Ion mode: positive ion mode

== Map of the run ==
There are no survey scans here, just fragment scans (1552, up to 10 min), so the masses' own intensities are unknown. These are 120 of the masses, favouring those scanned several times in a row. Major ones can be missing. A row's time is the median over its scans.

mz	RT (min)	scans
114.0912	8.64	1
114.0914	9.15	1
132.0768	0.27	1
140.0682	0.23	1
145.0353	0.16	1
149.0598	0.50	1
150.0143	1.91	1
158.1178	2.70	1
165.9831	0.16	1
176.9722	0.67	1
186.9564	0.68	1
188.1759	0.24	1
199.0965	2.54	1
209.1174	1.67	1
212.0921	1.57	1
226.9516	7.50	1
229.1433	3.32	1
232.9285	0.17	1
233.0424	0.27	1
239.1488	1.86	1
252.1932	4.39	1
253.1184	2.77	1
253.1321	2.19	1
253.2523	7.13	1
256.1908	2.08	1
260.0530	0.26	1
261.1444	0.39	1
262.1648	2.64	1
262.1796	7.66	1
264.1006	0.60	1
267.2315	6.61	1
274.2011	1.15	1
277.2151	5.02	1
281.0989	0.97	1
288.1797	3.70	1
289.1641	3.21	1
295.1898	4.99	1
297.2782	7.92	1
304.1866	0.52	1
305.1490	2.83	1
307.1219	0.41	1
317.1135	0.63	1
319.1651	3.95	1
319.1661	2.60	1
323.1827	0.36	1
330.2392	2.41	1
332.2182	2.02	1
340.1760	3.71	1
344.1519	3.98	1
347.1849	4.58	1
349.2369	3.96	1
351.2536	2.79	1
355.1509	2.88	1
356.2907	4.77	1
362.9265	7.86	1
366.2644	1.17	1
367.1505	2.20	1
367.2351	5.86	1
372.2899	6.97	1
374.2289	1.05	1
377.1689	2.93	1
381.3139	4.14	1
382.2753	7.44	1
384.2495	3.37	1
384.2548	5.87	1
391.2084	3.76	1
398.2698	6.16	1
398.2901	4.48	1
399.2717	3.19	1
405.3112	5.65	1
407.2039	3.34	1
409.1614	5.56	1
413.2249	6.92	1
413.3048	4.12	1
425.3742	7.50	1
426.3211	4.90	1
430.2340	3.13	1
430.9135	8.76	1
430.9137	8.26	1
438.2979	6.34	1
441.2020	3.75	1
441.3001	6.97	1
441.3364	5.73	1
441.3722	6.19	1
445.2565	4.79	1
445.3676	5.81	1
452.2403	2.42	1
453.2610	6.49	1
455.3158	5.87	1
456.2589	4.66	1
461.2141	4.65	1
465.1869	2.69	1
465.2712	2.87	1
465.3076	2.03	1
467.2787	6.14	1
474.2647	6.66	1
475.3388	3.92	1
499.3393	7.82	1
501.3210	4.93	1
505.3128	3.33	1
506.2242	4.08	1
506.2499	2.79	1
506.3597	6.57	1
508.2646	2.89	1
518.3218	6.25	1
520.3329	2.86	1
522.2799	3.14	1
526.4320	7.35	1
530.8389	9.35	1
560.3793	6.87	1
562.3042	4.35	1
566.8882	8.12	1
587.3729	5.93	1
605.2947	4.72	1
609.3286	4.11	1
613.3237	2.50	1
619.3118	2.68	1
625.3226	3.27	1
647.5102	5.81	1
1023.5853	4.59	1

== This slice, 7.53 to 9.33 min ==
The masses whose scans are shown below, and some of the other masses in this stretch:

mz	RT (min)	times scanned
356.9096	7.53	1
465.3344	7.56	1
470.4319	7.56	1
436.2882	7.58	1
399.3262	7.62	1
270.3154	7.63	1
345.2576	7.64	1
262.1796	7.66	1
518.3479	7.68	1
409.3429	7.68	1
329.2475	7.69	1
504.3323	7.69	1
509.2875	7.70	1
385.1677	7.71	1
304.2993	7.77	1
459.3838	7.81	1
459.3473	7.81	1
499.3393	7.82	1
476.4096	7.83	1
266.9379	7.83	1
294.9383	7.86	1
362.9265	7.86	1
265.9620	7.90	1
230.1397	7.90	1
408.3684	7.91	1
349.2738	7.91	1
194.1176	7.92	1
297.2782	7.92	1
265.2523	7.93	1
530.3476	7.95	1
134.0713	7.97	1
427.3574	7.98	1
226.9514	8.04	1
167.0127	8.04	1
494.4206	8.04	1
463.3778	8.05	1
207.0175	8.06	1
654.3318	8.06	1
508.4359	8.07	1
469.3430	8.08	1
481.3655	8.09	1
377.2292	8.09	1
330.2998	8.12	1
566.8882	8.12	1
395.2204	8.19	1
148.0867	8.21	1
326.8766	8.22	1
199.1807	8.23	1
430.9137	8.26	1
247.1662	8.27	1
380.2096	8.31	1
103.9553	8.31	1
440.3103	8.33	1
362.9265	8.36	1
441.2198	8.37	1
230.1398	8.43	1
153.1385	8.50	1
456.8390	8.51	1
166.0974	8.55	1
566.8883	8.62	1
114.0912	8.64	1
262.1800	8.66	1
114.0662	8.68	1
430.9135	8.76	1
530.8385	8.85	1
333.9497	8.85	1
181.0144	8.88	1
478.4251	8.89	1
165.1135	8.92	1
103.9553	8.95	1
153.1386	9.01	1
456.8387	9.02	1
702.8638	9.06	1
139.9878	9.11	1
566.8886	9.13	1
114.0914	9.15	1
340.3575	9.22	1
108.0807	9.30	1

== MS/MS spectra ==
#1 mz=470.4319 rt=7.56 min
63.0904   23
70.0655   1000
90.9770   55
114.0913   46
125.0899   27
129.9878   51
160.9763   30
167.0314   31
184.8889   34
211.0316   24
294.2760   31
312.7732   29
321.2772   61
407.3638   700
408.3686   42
Low-mass fragments fit 70.0655 C4H8N+. Formula candidates: C27H56N3O3+ 0.29. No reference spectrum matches.

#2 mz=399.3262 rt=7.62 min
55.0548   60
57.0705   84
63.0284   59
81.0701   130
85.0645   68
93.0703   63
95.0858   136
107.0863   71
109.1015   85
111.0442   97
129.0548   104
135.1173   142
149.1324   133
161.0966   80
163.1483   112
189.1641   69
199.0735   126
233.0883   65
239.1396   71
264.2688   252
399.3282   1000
Likely formula C27H42O2 ([M+H]+, ion C27H43O2+). Class: Steroids and steroid derivatives. This scan alone may not settle the call.
Fragment ions: m/z 55.0548 C4H7+ | m/z 57.0705 C4H9+ | m/z 81.0701 C6H9+ | m/z 85.0645 C5H9O+ | m/z 93.0703 C7H9+ | m/z 95.0858 C7H11+ | m/z 107.0863 C8H11+ | m/z 109.1015 C8H13+ | m/z 111.0442 C6H7O2+ | m/z 135.1173 C10H15+ | m/z 149.1324 C11H17+ | m/z 161.0966 C11H13O+ | m/z 163.1483 C12H19+ | m/z 189.1641 C14H21+ | m/z 399.3282 C27H43O2+ (precursor)
Candidates for C27H42O2 [M+H]+, with the chance of each: 3-oxocholest-4-en-26-al, CC(C=O)CCCC(C)C1CCC2C3CCC4=CC(=O)CCC4(C)C3CCC12C (14%) | C=CC(C)(C)C(O)C(C)C1CCC2C3CCC4=CC(=O)CCC4(C)C3CCC12C (3%) | CC(C)CCCC1(C2CCC3C4CCC5=CC(=O)CCC5(C)C4CCC32C)CO1 (3%) | something else (80%)

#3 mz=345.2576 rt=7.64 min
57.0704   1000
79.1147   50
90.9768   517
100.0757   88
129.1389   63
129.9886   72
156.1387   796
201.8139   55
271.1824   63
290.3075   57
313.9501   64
Low-mass fragments fit 156.1387 C9H18NO+, 129.1389 C7H17N2+, 100.0757 C5H10NO+, 57.0704 C4H9+. No confident formula. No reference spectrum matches.

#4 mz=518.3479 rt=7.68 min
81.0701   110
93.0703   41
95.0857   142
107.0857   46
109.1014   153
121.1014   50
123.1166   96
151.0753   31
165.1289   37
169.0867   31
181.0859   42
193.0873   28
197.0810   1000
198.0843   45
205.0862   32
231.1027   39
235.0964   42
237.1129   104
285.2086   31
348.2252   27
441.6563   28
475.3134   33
Likely formula C30H44O6 ([M+NH4]+, ion C30H48NO6+). Class: Prenol lipids.
Fragment ions: m/z 81.0701 C6H9+ | m/z 93.0703 C7H9+ | m/z 95.0857 C7H11+ | m/z 107.0857 C8H11+ | m/z 109.1014 C8H13+ | m/z 121.1014 C9H13+ | m/z 123.1166 C9H15+ | m/z 181.0859 C10H13O3+ | m/z 197.0810 C10H13O4+ | m/z 235.0964 C13H15O4+ | m/z 237.1129 C13H17O4+

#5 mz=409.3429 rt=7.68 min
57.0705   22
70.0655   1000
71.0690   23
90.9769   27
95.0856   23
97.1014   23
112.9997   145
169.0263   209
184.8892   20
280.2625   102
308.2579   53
Best ion formula, uncertain: C24H45N2O3+. Class: Carboxylic acids and derivatives.
Fragment ions: m/z 70.0655 C4H8N+ | m/z 308.2579 C19H34NO2+ (C5H11NO lost)

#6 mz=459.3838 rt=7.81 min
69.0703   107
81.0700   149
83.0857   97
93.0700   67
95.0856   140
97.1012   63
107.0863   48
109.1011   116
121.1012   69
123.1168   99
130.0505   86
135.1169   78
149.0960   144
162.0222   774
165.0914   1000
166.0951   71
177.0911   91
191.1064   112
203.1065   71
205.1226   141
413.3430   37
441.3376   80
Likely formula C30H50O3 ([M+H]+, ion C30H51O3+). Class: Prenol lipids.
Fragment ions: m/z 69.0703 C5H9+ | m/z 81.0700 C6H9+ | m/z 83.0857 C6H11+ | m/z 93.0700 C7H9+ | m/z 95.0856 C7H11+ | m/z 97.1012 C7H13+ | m/z 107.0863 C8H11+ | m/z 109.1011 C8H13+ | m/z 121.1012 C9H13+ | m/z 123.1168 C9H15+ | m/z 135.1169 C10H15+ | m/z 149.0960 C10H13O+ | m/z 165.0914 C10H13O2+ | m/z 177.0911 C11H13O2+ | m/z 191.1064 C12H15O2+ | m/z 203.1065 C13H15O2+ | m/z 205.1226 C13H17O2+
Candidates for C30H50O3 [M+H]+, with the chance of each: CC(=O)C(C)CCCC(C)CCCC(C)CCCC1(C)CCc2c(C)c(O)c(C)c(C)c2O1 (12%) | something else (88%)

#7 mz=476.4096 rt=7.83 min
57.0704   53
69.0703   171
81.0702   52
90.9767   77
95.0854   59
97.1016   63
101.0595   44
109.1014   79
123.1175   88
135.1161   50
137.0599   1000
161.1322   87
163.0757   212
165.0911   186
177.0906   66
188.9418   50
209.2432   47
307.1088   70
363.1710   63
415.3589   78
Comes out with scan 6, and the two masses fit one molecule, C30H50O3, as [M+H]+ there and [M+NH4]+ here. The ion is then C30H54NO3+.
Fragment ions: m/z 57.0704 C4H9+ | m/z 69.0703 C5H9+ | m/z 81.0702 C6H9+ | m/z 95.0854 C7H11+ | m/z 97.1016 C7H13+ | m/z 101.0595 C5H9O2+ | m/z 109.1014 C8H13+ | m/z 123.1175 C9H15+ | m/z 135.1161 C10H15+ | m/z 137.0599 C8H9O2+ | m/z 161.1322 C12H17+ | m/z 163.0757 C10H11O2+ | m/z 165.0911 C10H13O2+ | m/z 177.0906 C11H13O2+ | m/z 415.3589 C28H47O2+ (C2H7NO lost)

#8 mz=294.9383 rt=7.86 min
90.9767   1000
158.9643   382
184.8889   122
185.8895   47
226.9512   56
Reads as salt cluster ion.

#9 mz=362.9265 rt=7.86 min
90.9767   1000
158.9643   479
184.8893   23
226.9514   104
Reads as salt cluster ion.

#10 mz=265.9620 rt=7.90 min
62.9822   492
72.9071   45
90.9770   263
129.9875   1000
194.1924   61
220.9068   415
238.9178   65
Reads as inorganic or metal-containing ion.

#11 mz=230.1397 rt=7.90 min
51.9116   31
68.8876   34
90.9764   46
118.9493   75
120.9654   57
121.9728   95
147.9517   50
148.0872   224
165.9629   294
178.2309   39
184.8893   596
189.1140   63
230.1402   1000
Best ion formula, uncertain: C12H16N5+. Another ion of the same compound would help confirm this.

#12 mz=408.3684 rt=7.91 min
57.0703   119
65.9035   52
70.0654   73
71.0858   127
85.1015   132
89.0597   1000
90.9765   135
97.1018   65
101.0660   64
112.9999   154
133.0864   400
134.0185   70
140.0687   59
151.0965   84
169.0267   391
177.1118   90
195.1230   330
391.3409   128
Best ion formula, uncertain: C22H50NO5+. Class: Organooxygen compounds.
Fragment ions: m/z 57.0703 C4H9+ | m/z 71.0858 C5H11+ | m/z 85.1015 C6H13+ | m/z 97.1018 C7H13+ | m/z 151.0965 C6H15O4+ | m/z 195.1230 C8H19O5+ | m/z 391.3409 C22H47O5+ (NH3 lost)
Candidates for C22H46O5 [M+NH4]+, with the chance of each: 2-[2-[2-(2-tetradecoxyethoxy)ethoxy]ethoxy]ethanol, CCCCCCCCCCCCCCOCCOCCOCCOCCO (28%) | CCCCCCCCCCCCC(C)OCCOCCOCCOCCO (in silico) (3%) | something else (69%)

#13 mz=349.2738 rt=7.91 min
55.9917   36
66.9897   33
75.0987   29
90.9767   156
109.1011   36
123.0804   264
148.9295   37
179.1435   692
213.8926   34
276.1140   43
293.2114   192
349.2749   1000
Likely formula C22H36O3 ([M+H]+, ion C22H37O3+).
Fragment ions: m/z 109.1011 C8H13+ | m/z 123.0804 C8H11O+ | m/z 179.1435 C12H19O+ (C10H18O2 lost) | m/z 293.2114 C18H29O3+ (C4H8 lost) | m/z 349.2749 C22H37O3+ (precursor)
Candidates for C22H36O3 [M+H]+, with the chance of each: 12,15-Epoxy-13,14-dimethyleicosa-10,12,14-trienoic acid, CCCCCc1oc(C=CCCCCCCCCC(=O)O)c(C)c1C (20%) | something else (80%)

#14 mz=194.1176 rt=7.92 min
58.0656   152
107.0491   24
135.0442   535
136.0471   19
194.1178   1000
[M]+ of C11H16NO2; best candidate, uncertain: (4-carboxyphenyl)methyl-trimethylazanium, C[N+](C)(C)Cc1ccc(C(=O)O)cc1.
Fragment ions: m/z 58.0656 C3H8N+ (C8H8O2 lost) | m/z 107.0491 C7H7O+ (C4H9NO lost) | m/z 135.0442 C8H7O2+ (C3H9N lost) | m/z 194.1178 C11H16NO2+ (precursor)
Candidates for C11H16NO2 [M]+, with the chance of each: (4-carboxyphenyl)methyl-trimethylazanium, C[N+](C)(C)Cc1ccc(C(=O)O)cc1 (58%) | (3-carboxyphenyl)methyl-trimethylazanium, C[N+](C)(C)Cc1cccc(C(=O)O)c1 (6%) | something else (36%)

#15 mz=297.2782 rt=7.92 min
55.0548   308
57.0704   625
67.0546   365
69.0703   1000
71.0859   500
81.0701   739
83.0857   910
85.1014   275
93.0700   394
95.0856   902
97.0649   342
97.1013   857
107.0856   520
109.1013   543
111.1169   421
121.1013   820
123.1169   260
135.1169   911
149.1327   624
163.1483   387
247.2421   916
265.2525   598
Tentatively the lipid FA 18:1 methyl ester (C19H36O2, [M+H]+).
Fragment ions: m/z 55.0548 C4H7+ | m/z 57.0704 C4H9+ | m/z 67.0546 C5H7+ | m/z 69.0703 C5H9+ | m/z 71.0859 C5H11+ | m/z 81.0701 C6H9+ | m/z 83.0857 C6H11+ | m/z 85.1014 C6H13+ | m/z 93.0700 C7H9+ | m/z 95.0856 C7H11+ | m/z 97.0649 C6H9O+ | m/z 97.1013 C7H13+ | m/z 107.0856 C8H11+ | m/z 109.1013 C8H13+ (C11H24O2 lost) | m/z 111.1169 C8H15+ (C11H22O2 lost) | m/z 121.1013 C9H13+ | m/z 123.1169 C9H15+ (C10H22O2 lost) | m/z 135.1169 C10H15+ | m/z 149.1327 C11H17+ | m/z 163.1483 C12H19+ | m/z 247.2421 C18H31+ | m/z 265.2525 C18H33O+ (CH4O lost)

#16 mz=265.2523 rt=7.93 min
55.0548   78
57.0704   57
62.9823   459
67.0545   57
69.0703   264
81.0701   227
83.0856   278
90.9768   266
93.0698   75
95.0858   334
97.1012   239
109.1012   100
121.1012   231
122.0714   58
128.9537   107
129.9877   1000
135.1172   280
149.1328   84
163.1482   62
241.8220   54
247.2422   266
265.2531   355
Best ion formula, uncertain: C18H33O+. Class: Fatty Acyls.
Fragment ions: m/z 55.0548 C4H7+ | m/z 57.0704 C4H9+ | m/z 67.0545 C5H7+ (C13H26O lost) | m/z 69.0703 C5H9+ (C13H24O lost) | m/z 81.0701 C6H9+ (C12H24O lost) | m/z 83.0856 C6H11+ (C12H22O lost) | m/z 93.0698 C7H9+ (C11H24O lost) | m/z 95.0858 C7H11+ (C11H22O lost) | m/z 97.1012 C7H13+ (C11H20O lost) | m/z 109.1012 C8H13+ (C10H20O lost) | m/z 121.1012 C9H13+ (C9H20O lost) | m/z 135.1172 C10H15+ (C8H18O lost) | m/z 149.1328 C11H17+ (C7H16O lost) | m/z 163.1482 C12H19+ (C6H14O lost) | m/z 247.2422 C18H31+ (H2O lost) | m/z 265.2531 C18H33O+ (precursor)

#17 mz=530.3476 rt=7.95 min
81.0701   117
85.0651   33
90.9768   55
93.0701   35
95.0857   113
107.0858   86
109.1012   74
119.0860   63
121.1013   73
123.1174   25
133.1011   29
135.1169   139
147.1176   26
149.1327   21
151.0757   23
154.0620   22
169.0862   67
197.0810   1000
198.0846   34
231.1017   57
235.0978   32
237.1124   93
Best ion formula, uncertain: C31H48NO6+.
Fragment ions: m/z 81.0701 C6H9+ | m/z 95.0857 C7H11+ | m/z 107.0858 C8H11+ | m/z 109.1012 C8H13+ | m/z 119.0860 C9H11+ | m/z 121.1013 C9H13+ | m/z 135.1169 C10H15+ | m/z 169.0862 C9H13O3+ | m/z 197.0810 C10H13O4+ | m/z 231.1017 C14H15O3+ | m/z 237.1124 C13H17O4+

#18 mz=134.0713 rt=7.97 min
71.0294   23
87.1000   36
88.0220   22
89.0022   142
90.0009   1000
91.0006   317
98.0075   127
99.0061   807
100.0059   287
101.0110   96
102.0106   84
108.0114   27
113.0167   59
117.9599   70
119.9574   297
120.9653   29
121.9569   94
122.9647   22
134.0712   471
Best ion formula, uncertain: C7H8N3+. This spectrum alone may not be enough to confirm it. Much of the strong signal is not assigned to this ion.

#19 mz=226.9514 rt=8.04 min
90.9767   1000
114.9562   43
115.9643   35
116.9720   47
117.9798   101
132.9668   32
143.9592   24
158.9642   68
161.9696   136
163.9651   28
Reads as salt cluster ion.

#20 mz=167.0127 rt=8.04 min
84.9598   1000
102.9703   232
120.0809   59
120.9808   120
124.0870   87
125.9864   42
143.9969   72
Reads as inorganic or metal-containing ion.

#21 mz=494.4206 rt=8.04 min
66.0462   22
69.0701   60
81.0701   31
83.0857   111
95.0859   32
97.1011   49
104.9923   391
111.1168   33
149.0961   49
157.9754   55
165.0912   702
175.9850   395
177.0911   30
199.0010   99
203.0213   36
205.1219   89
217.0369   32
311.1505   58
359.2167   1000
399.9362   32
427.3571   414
Best ion formula, uncertain: C30H56NO4+. This scan alone may not settle the call. Much of the strong signal is not assigned to this ion.

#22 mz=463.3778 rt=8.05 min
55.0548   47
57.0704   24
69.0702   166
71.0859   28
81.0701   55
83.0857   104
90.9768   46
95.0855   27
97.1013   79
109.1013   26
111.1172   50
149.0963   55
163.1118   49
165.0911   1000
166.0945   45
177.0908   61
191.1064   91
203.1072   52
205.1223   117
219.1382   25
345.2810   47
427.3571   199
[M+H]+ of C29H50O4; a weak lead is Cc1c(C)c2c(c(C)c1O)CCC(C)(CCCC(C)CCCC(C)(O)CCCC(C)(C)O)O2 or something close to it. Class: Prenol lipids.
Fragment ions: m/z 55.0548 C4H7+ | m/z 69.0702 C5H9+ | m/z 81.0701 C6H9+ | m/z 83.0857 C6H11+ | m/z 97.1013 C7H13+ | m/z 111.1172 C8H15+ | m/z 149.0963 C10H13O+ | m/z 163.1118 C11H15O+ | m/z 165.0911 C10H13O2+ | m/z 177.0908 C11H13O2+ | m/z 191.1064 C12H15O2+ | m/z 203.1072 C13H15O2+ | m/z 205.1223 C13H17O2+ | m/z 427.3571 C29H47O2+ (2 H2O lost)
Candidates for C29H50O4 [M+H]+, with the chance of each: Cc1c(C)c2c(c(C)c1O)CCC(C)(CCCC(C)CCCC(C)(O)CCCC(C)(C)O)O2 (15%) | Cc1c(C)c2c(c(C)c1O)CCC(C)(CCCC(C)CC(O)CC(C)CCCC(C)(C)O)O2 (5%) | something else (80%)

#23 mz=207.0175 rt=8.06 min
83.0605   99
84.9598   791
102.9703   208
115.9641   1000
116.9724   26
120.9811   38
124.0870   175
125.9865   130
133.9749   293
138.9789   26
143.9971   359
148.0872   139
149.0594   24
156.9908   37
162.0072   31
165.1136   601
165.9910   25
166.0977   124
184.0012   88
Reads as inorganic or metal-containing ion. This scan alone may not settle the call.

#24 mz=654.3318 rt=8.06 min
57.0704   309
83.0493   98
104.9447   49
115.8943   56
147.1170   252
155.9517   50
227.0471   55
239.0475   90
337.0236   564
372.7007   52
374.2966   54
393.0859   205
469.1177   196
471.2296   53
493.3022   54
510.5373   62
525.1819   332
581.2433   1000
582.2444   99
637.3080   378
[M+NH4]+ of C33H50O8P2; best candidate, uncertain: CC(C)(C)c1ccc(OP2(=O)OCC3(CO2)COP(=O)(Oc2ccc(C(C)(C)C)cc2C(C)(C)C)OC3)c(C(C)(C)C)c1.
Fragment ions: m/z 57.0704 C4H9+ | m/z 83.0493 C5H7O+ | m/z 147.1170 C11H15+ | m/z 227.0471 C10H12O4P+ | m/z 239.0475 C11H12O4P+ | m/z 337.0236 C11H15O8P2+ | m/z 393.0859 C15H23O8P2+ | m/z 469.1177 C21H27O8P2+ (C12H27N lost) | m/z 525.1819 C25H35O8P2+ (C8H19N lost) | m/z 581.2433 C29H43O8P2+ (C4H11N lost) | m/z 637.3080 C33H51O8P2+ (NH3 lost)
Candidates for C33H50O8P2 [M+NH4]+, with the chance of each: CC(C)(C)c1ccc(OP2(=O)OCC3(CO2)COP(=O)(Oc2ccc(C(C)(C)C)cc2C(C)(C)C)OC3)c(C(C)(C)C)c1 (64%) | something else (36%)

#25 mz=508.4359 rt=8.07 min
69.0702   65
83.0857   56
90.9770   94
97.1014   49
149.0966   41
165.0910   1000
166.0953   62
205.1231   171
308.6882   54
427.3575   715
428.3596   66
The ion is C31H58NO4+. This scan alone may not settle the call.
Fragment ions: m/z 69.0702 C5H9+ | m/z 83.0857 C6H11+ | m/z 97.1014 C7H13+ | m/z 149.0966 C10H13O+ | m/z 165.0910 C10H13O2+ | m/z 205.1231 C13H17O2+ | m/z 427.3575 C29H47O2+

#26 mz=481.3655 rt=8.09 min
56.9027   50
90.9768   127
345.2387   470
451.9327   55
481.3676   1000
Best ion formula, uncertain: C30H50NaO3+. Another ion of the same compound would help confirm this.

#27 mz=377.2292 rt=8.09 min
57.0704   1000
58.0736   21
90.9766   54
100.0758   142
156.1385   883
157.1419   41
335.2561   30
Low-mass fragments fit 156.1385 C9H18NO+, 100.0758 C5H10NO+, 57.0704 C4H9+. Formula candidates: C17H33N2O7+ 0.12. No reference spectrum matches.

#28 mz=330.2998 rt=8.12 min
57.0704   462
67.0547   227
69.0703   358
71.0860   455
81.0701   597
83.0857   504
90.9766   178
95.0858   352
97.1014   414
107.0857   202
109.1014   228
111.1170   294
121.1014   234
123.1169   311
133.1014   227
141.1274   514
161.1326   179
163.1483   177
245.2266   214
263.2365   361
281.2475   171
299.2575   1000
Likely formula C19H36O3 ([M+NH4]+, ion C19H40NO3+).
Fragment ions: m/z 57.0704 C4H9+ | m/z 67.0547 C5H7+ | m/z 69.0703 C5H9+ | m/z 71.0860 C5H11+ | m/z 81.0701 C6H9+ | m/z 83.0857 C6H11+ | m/z 95.0858 C7H11+ | m/z 97.1014 C7H13+ | m/z 107.0857 C8H11+ | m/z 109.1014 C8H13+ | m/z 111.1170 C8H15+ | m/z 121.1014 C9H13+ | m/z 123.1169 C9H15+ | m/z 133.1014 C10H13+ | m/z 141.1274 C9H17O+ (C10H23NO2 lost) | m/z 161.1326 C12H17+ | m/z 163.1483 C12H19+ | m/z 245.2266 C18H29+ | m/z 263.2365 C18H31O+ | m/z 281.2475 C18H33O2+ | m/z 299.2575 C18H35O3+ (CH5N lost)

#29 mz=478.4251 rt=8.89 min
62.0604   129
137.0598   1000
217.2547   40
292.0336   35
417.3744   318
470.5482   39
Best ion formula, uncertain: C30H56NO3+.
Fragment ions: m/z 62.0604 C2H8NO+ | m/z 137.0598 C8H9O2+ | m/z 417.3744 C28H49O2+ (C2H7NO lost)

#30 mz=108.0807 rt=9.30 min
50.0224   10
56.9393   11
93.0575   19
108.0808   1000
Likely formula C7H9N ([M+H]+, ion C7H10N+).

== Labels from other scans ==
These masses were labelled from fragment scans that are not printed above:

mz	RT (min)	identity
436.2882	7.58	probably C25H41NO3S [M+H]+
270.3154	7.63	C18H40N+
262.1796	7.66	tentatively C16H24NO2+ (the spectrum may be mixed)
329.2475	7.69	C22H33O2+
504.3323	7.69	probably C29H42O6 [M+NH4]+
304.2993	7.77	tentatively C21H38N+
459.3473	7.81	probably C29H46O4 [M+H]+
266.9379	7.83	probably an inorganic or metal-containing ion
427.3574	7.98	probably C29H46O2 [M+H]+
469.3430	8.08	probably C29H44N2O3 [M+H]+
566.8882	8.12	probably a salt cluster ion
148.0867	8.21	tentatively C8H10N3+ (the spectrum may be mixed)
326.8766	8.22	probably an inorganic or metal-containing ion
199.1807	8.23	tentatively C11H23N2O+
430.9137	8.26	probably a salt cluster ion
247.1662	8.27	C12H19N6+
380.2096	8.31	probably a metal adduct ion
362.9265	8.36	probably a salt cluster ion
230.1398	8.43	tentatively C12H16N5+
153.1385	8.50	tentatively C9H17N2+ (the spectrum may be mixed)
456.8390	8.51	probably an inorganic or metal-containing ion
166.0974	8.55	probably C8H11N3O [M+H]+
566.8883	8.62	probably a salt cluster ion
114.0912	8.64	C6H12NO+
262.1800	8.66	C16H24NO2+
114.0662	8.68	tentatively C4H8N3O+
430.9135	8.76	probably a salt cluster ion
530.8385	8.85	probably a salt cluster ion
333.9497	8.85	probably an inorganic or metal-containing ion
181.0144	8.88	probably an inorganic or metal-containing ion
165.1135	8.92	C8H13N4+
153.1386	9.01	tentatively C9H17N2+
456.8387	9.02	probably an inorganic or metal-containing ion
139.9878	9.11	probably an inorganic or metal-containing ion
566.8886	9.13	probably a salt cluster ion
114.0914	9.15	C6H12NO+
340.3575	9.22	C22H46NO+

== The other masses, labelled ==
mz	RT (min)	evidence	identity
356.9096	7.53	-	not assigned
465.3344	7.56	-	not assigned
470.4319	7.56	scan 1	not assigned
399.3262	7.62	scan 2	probably C27H42O2 [M+H]+
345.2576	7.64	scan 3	not assigned
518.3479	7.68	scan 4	probably C30H44O6 [M+NH4]+
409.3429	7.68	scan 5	tentatively C24H45N2O3+
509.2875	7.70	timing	probably [M+Na]+ of the molecule that gives 504.3323 (C29H42O6)
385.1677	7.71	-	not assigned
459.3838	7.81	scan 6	probably C30H50O3 [M+H]+
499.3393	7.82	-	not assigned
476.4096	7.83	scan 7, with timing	probably [M+NH4]+ of the molecule that gives 459.3838 (C30H50O3)
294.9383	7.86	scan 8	probably a salt cluster ion
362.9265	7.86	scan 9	probably a salt cluster ion
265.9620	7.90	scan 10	probably an inorganic or metal-containing ion
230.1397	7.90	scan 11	tentatively C12H16N5+
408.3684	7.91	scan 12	tentatively C22H50NO5+
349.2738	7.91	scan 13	probably C22H36O3 [M+H]+
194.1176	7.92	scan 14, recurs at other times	tentatively (4-carboxyphenyl)methyl-trimethylazanium, C11H16NO2 [M]+, usually a lab contaminant (perhaps background, or a peak's tail)
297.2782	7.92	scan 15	tentatively FA 18:1 methyl ester, C19H36O2 [M+H]+
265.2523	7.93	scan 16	tentatively C18H33O+
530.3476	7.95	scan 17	tentatively C31H48NO6+
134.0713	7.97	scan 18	tentatively C7H8N3+ (the spectrum may be mixed)
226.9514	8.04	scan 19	probably a salt cluster ion
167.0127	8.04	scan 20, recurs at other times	probably an inorganic or metal-containing ion (perhaps background, or a peak's tail)
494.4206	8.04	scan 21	tentatively C30H56NO4+ (the spectrum may be mixed)
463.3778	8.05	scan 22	tentatively Cc1c(C)c2c(c(C)c1O)CCC(C)(CCCC(C)CCCC(C)(O)CCCC(C)(C)O)O2 or an isomer, C29H50O4 [M+H]+
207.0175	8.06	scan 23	probably an inorganic or metal-containing ion
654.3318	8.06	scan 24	tentatively CC(C)(C)c1ccc(OP2(=O)OCC3(CO2)COP(=O)(Oc2ccc(C(C)(C)C)cc2C(C)(C)C)OC3)c(C(C)(C)C)c1, C33H50O8P2 [M+NH4]+, usually a lab contaminant
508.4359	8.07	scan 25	probably C31H58NO4+
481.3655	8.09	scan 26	tentatively C30H50NaO3+
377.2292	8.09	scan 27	not assigned
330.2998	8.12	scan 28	probably C19H36O3 [M+NH4]+
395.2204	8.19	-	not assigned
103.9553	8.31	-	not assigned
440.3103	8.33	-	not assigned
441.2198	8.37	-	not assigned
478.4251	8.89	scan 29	tentatively C30H56NO3+
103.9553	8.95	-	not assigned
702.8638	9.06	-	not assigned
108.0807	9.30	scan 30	probably C7H9N [M+H]+

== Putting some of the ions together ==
- At 7.69 min, 2 masses probably come from one molecule, C29H42O6: 504.3323 [M+NH4]+ and 509.2875 [M+Na]+.
- At 7.81 min, 2 masses probably come from one molecule, C30H50O3: 459.3838 [M+H]+ and 476.4096 [M+NH4]+.